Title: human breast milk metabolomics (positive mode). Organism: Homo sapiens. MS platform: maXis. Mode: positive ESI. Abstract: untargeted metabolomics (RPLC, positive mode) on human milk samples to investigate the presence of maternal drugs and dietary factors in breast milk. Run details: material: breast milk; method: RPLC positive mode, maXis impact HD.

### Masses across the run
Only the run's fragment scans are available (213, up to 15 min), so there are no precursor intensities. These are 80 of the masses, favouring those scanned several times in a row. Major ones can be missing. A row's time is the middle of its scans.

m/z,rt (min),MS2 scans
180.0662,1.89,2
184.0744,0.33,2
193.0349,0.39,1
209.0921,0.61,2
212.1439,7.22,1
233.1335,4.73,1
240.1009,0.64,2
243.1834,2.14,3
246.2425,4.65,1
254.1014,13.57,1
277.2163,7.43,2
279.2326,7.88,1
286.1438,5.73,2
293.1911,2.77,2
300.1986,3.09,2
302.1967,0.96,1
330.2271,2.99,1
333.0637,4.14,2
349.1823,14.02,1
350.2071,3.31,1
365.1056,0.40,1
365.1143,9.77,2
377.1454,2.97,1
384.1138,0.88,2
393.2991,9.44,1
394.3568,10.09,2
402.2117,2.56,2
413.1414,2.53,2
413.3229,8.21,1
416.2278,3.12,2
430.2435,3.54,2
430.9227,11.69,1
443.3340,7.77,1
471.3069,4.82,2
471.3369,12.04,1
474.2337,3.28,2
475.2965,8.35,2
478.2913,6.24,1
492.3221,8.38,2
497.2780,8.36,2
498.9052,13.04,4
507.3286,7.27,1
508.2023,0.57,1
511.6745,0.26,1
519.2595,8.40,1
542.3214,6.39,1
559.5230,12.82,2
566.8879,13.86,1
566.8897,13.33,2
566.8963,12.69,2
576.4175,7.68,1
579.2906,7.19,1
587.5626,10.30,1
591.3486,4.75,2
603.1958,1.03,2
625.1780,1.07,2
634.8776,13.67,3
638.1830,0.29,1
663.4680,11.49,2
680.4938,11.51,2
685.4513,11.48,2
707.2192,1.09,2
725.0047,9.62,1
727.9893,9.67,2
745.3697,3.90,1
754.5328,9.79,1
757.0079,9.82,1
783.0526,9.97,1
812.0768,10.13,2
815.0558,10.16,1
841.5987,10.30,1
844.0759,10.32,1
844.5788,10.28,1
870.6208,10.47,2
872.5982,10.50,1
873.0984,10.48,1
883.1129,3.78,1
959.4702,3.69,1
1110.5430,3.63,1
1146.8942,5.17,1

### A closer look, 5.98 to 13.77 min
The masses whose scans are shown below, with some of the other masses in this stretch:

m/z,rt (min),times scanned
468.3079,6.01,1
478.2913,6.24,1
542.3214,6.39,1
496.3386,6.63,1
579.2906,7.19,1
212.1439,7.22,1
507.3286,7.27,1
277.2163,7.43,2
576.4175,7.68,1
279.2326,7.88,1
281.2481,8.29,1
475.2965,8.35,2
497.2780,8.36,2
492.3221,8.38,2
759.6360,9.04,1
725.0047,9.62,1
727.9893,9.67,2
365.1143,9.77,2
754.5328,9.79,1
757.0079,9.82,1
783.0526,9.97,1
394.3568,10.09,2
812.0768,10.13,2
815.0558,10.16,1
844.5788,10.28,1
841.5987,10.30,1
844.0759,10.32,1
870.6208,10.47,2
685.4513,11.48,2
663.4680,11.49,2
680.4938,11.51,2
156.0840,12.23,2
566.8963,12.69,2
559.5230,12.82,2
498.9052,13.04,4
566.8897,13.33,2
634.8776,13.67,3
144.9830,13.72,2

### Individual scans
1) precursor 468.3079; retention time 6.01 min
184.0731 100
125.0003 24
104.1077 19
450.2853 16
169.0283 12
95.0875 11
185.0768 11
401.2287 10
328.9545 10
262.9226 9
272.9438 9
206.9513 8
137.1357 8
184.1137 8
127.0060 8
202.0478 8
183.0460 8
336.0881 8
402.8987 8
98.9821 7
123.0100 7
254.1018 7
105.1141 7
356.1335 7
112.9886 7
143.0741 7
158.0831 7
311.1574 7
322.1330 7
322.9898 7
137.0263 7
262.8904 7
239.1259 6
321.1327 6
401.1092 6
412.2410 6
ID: Level 3: LPC 14:0 | C22H46NO7P | [M+H]+.
Annotated peaks: 239.1259: C13H19O4+; 202.0478: C4H13NO6P+; 184.1137: C13H14N+; 184.0731: C5H15NO4P+; 158.0831: C7H12NO3+; 125.0003: C2H6O4P+; 112.9886: C4HO4+; 104.1077: C5H14NO+

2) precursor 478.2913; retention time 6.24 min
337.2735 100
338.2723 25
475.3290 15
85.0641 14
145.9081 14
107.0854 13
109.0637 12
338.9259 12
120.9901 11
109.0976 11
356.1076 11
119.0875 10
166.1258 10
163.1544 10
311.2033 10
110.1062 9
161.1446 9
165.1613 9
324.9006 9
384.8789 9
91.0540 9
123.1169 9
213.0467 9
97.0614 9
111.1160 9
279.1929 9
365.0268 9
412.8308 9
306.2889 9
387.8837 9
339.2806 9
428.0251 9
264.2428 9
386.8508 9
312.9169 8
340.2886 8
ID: Fragments are those of a lysophosphatidylethanolamine. Mass fits LPE 18:2, C23H44NO7P, as [M+H]+.
Annotated peaks: 338.2723: C20H36NO3+ loss of C3H9O4P; 337.2735: C21H37O3+ loss of C2H8NO4P; 311.2033: C21H27O2+; 123.1169: C9H15+; 111.1160: C8H15+; 109.0637: C7H9O+; 107.0854: C8H11+; 91.0540: C7H7+; 85.0641: C5H9O+

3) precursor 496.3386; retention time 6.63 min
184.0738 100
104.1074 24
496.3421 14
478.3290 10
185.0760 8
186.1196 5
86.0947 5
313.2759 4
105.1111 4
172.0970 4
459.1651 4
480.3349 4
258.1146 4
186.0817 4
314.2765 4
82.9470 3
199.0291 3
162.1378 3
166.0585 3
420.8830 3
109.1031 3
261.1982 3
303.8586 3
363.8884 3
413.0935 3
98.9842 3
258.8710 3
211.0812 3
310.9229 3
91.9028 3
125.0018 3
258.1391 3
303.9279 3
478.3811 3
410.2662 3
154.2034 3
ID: [M+H]+ of LPC 16:0, C24H50NO7P (rule-based lipid annotation).
Annotated peaks: 496.3421: C24H51NO7P+ precursor; 478.3290: C24H49NO6P+ loss of H2O; 313.2759: C19H37O3+ loss of C5H14NO4P; 184.0738: C5H15NO4P+; 172.0970: C8H14NO3+; 104.1074: C5H14NO+

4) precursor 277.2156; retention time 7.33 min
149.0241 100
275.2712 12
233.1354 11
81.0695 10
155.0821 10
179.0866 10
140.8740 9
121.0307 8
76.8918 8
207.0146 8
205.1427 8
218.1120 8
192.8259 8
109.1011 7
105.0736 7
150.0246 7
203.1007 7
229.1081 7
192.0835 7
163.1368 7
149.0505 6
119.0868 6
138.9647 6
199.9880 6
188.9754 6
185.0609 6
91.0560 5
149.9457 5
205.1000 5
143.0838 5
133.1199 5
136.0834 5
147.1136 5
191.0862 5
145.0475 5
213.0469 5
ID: Best ion formula, uncertain: C18H29O2+. This scan alone may not settle the call. Some main peaks are unassigned, so the spectrum may be mixed.

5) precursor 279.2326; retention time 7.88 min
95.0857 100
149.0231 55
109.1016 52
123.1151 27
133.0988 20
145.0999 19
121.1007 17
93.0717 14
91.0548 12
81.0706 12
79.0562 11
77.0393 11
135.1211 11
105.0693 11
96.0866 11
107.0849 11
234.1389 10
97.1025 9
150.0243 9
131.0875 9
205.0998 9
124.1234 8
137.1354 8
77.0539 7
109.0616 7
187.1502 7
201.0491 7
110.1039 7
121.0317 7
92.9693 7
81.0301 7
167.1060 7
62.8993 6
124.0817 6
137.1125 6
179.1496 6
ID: Composition C18H31O2+; not identified further. Class: Fatty Acyls.
Annotated peaks: 167.1060: C10H15O2+ loss of C8H16; 145.0999: C11H13+; 121.1007: C9H13+ loss of C9H18O2; 109.1016: C8H13+ loss of C10H18O2; 107.0849: C8H11+ loss of C10H20O2; 105.0693: C8H9+ loss of C10H22O2; 97.1025: C7H13+ loss of C11H18O2; 95.0857: C7H11+ loss of C11H20O2; 93.0717: C7H9+ loss of C11H22O2; 91.0548: C7H7+ loss of C11H24O2; 81.0706: C6H9+ loss of C12H22O2; 77.0393: C6H5+

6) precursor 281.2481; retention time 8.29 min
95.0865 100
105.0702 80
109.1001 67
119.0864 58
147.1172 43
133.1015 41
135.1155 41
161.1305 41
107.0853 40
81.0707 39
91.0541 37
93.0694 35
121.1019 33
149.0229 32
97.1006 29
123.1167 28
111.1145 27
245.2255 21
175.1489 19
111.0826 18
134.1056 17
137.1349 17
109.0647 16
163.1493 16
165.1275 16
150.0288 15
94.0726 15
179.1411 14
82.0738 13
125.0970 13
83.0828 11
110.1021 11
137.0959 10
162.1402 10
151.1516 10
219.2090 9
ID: Composition C18H33O2+; not identified further. Class: Fatty Acyls.
Annotated peaks: 245.2255: C18H29+ loss of 2 H2O; 219.2090: C16H27+ loss of C2H6O2; 165.1275: C11H17O+ loss of C7H16O; 163.1493: C12H19+ loss of C6H14O2; 147.1172: C11H15+; 137.0959: C9H13O+ loss of C9H20O; 135.1155: C10H15+ loss of C8H18O2; 133.1015: C10H13+; 125.0970: C8H13O+ loss of C10H20O; 123.1167: C9H15+ loss of C9H18O2; 121.1019: C9H13+ loss of C9H20O2; 119.0864: C9H11+; 109.1001: C8H13+ loss of C10H20O2; 109.0647: C7H9O+ loss of C11H24O; 107.0853: C8H11+ loss of C10H22O2; 105.0702: C8H9+; 97.1006: C7H13+ loss of C11H20O2; 95.0865: C7H11+ loss of C11H22O2; 93.0694: C7H9+ loss of C11H24O2; 91.0541: C7H7+; 81.0707: C6H9+

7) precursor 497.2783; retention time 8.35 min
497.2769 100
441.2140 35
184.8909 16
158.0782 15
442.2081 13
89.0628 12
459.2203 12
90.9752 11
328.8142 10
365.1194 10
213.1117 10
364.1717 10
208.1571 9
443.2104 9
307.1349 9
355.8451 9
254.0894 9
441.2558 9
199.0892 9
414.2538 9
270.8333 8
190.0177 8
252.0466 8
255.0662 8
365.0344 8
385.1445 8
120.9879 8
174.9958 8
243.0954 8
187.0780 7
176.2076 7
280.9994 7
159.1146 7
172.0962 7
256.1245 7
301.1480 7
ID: Composition C28H43NaO4P+; not identified further. This ion alone may not settle the call.

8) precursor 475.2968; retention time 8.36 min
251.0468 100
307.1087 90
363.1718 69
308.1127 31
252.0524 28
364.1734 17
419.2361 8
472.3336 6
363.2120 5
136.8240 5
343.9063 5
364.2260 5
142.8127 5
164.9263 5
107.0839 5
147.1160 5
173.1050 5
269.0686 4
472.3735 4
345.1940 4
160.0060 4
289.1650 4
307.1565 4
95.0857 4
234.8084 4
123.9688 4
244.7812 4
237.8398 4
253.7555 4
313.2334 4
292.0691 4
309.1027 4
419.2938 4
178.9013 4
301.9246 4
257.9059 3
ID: Tentatively bis(2,4-ditert-butylphenyl) hydrogen phosphate, CC(C)(C)c1ccc(OP(=O)(O)Oc2ccc(C(C)(C)C)cc2C(C)(C)C)c(C(C)(C)C)c1 (C28H43O4P, [M+H]+). Class: Organic phosphoric acids and derivatives. This scan alone may not settle the call.
Annotated peaks: 419.2361: C24H36O4P+ loss of C4H8; 363.2120: C21H32O3P+ loss of C7H12O; 363.1718: C20H28O4P+ loss of C8H16; 307.1087: C16H20O4P+ loss of C12H24; 251.0468: C12H12O4P+; 147.1160: C11H15+; 95.0857: C7H11+
Possible structures for C28H43O4P [M+H]+ (probability): bis(2,4-ditert-butylphenyl) hydrogen phosphate, CC(C)(C)c1ccc(OP(=O)(O)Oc2ccc(C(C)(C)C)cc2C(C)(C)C)c(C(C)(C)C)c1 0.54; none of these 0.46

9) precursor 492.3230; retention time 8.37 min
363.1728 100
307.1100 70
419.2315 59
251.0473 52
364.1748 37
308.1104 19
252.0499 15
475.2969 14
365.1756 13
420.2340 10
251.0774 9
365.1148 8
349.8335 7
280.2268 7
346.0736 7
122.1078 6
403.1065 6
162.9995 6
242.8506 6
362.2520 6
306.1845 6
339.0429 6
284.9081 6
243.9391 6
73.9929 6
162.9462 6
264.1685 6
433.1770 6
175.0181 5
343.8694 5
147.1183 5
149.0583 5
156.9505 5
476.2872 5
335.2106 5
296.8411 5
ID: Appears at about the same time as scan 8, and the two masses fit one molecule, C28H43O4P, as [M+H]+ there and [M+NH4]+ here. Tentatively bis(2,4-ditert-butylphenyl) hydrogen phosphate, CC(C)(C)c1ccc(OP(=O)(O)Oc2ccc(C(C)(C)C)cc2C(C)(C)C)c(C(C)(C)C)c1 (C28H43O4P, [M+NH4]+). Class: Organic phosphoric acids and derivatives.
Annotated peaks: 475.2969: C28H44O4P+ loss of NH3; 419.2315: C24H36O4P+ loss of C4H11N; 363.1728: C20H28O4P+ loss of C8H19N; 362.2520: C25H32NO+; 307.1100: C16H20O4P+ loss of C12H27N; 306.1845: C14H29NO4P+ loss of C14H18; 147.1183: C11H15+
Possible structures for C28H43O4P [M+NH4]+ (probability): bis(2,4-ditert-butylphenyl) hydrogen phosphate, CC(C)(C)c1ccc(OP(=O)(O)Oc2ccc(C(C)(C)C)cc2C(C)(C)C)c(C(C)(C)C)c1 0.59; bis(2,6-ditert-butylphenyl) hydrogen phosphate, CC(C)(C)c1cccc(C(C)(C)C)c1OP(=O)(O)Oc1c(C(C)(C)C)cccc1C(C)(C)C 0.04; bis(3,5-ditert-butylphenyl) hydrogen phosphate, CC(C)(C)c1cc(OP(=O)(O)Oc2cc(C(C)(C)C)cc(C(C)(C)C)c2)cc(C(C)(C)C)c1 0.03; none of these 0.34

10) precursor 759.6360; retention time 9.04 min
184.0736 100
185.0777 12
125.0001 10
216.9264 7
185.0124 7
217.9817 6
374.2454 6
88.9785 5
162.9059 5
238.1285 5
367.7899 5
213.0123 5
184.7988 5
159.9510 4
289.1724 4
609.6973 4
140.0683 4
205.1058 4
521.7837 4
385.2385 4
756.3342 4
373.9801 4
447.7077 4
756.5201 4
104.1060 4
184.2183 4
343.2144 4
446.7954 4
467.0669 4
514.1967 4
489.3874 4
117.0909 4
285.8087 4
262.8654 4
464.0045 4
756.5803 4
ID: SM 38:1;O2, C43H87N2O6P, [M+H]+; sphingomyelin by its class-specific fragments.
Annotated peaks: 185.0124: C6H6N2O3P+; 184.0736: C5H15NO4P+; 125.0001: C2H6O4P+

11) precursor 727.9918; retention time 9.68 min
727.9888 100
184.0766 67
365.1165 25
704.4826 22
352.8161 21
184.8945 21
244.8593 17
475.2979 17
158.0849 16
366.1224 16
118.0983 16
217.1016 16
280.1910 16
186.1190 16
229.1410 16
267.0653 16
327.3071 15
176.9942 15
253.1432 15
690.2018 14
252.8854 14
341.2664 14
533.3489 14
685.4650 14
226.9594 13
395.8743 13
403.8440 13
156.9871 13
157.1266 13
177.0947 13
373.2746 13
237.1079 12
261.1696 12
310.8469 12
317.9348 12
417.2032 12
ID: Small ions: 118.0983 C4H12N3O+.

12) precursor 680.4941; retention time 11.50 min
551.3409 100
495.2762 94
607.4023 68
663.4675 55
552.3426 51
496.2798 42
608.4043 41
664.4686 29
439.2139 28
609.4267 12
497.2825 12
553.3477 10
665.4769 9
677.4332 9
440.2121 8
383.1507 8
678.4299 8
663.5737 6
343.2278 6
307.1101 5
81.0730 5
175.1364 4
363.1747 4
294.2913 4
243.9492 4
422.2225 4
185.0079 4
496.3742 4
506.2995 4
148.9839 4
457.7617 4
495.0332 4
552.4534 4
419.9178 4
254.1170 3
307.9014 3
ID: Mass differences fit NH3 to 663.4675. Formula candidates: C35H70NO11+ 0.32; C48H62N3+ 0.13.

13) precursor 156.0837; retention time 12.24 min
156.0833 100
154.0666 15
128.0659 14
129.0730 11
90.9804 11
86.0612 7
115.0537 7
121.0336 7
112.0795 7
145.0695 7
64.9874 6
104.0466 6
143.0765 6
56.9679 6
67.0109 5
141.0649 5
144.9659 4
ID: Mass differences fit HCN to 129.0730.

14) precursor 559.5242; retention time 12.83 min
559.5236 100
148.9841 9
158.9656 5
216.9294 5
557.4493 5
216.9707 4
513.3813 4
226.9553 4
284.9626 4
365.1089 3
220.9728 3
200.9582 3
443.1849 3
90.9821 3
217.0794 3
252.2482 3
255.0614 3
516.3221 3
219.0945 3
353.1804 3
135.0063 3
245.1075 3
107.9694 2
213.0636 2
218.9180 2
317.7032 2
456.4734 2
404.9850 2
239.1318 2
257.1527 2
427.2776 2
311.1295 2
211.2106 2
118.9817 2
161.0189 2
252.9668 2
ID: Best ion formula, uncertain: C34H68N2NaO2+. This ion alone may not settle the call.

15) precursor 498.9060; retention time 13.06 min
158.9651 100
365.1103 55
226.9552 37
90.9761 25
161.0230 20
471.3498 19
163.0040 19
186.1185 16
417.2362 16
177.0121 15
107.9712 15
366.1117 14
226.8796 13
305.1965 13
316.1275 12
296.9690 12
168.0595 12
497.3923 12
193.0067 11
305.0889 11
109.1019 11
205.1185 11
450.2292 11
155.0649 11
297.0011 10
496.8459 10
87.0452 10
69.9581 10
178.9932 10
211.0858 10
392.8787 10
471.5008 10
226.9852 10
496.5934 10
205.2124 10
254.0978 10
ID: Small ions: 109.1019 C8H13+, 87.0452 C4H7O2+.

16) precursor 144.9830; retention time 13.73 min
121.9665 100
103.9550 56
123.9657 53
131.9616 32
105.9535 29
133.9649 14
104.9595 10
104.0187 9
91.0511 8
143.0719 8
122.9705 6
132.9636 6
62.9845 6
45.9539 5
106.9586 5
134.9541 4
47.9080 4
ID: Reads as inorganic or metal-containing ion.

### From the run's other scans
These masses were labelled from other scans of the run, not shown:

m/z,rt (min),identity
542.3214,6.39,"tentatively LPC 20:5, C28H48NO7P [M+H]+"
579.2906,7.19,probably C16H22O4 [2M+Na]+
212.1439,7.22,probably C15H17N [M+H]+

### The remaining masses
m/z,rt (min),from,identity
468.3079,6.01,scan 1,"LPC 14:0, C22H46NO7P [M+H]+"
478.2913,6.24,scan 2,"LPE 18:2, C23H44NO7P [M+H]+"
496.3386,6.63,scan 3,"LPC 16:0, C24H50NO7P [M+H]+"
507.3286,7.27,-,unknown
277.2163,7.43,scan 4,tentatively C18H29O2+ (the spectrum may be mixed)
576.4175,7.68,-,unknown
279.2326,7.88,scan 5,C18H31O2+
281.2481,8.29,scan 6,C18H33O2+
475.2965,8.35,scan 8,"tentatively bis(2,4-ditert-butylphenyl) hydrogen phosphate, C28H43O4P [M+H]+, usually a lab contaminant"
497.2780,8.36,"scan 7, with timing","probably [M+Na]+ of the molecule that gives 475.2965 (C28H43O4P), usually a lab contaminant"
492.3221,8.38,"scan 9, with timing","probably [M+NH4]+ of the molecule that gives 475.2965 (C28H43O4P), usually a lab contaminant"
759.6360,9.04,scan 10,"SM 38:1;O2, C43H87N2O6P [M+H]+"
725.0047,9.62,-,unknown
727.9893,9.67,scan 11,unknown
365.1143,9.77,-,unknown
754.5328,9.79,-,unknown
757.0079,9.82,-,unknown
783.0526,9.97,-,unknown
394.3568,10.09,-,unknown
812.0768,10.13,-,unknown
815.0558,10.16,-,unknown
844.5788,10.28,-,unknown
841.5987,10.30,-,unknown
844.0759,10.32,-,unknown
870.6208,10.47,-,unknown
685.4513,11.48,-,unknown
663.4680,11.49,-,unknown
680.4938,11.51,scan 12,unknown
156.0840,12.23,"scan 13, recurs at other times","unknown (perhaps background, or a peak's tail)"
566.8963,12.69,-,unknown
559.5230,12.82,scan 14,tentatively C34H68N2NaO2+
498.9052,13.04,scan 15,unknown
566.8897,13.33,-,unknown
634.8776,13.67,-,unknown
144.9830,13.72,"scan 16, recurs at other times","probably an inorganic or metal-containing ion (perhaps background, or a peak's tail)"

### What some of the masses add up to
- At 8.35 min, 3 masses probably come from one molecule, tentatively bis(2,4-ditert-butylphenyl) hydrogen phosphate (C28H43O4P), usually a lab contaminant: 475.2965 [M+H]+, 497.2780 [M+Na]+ and 492.3221 [M+NH4]+.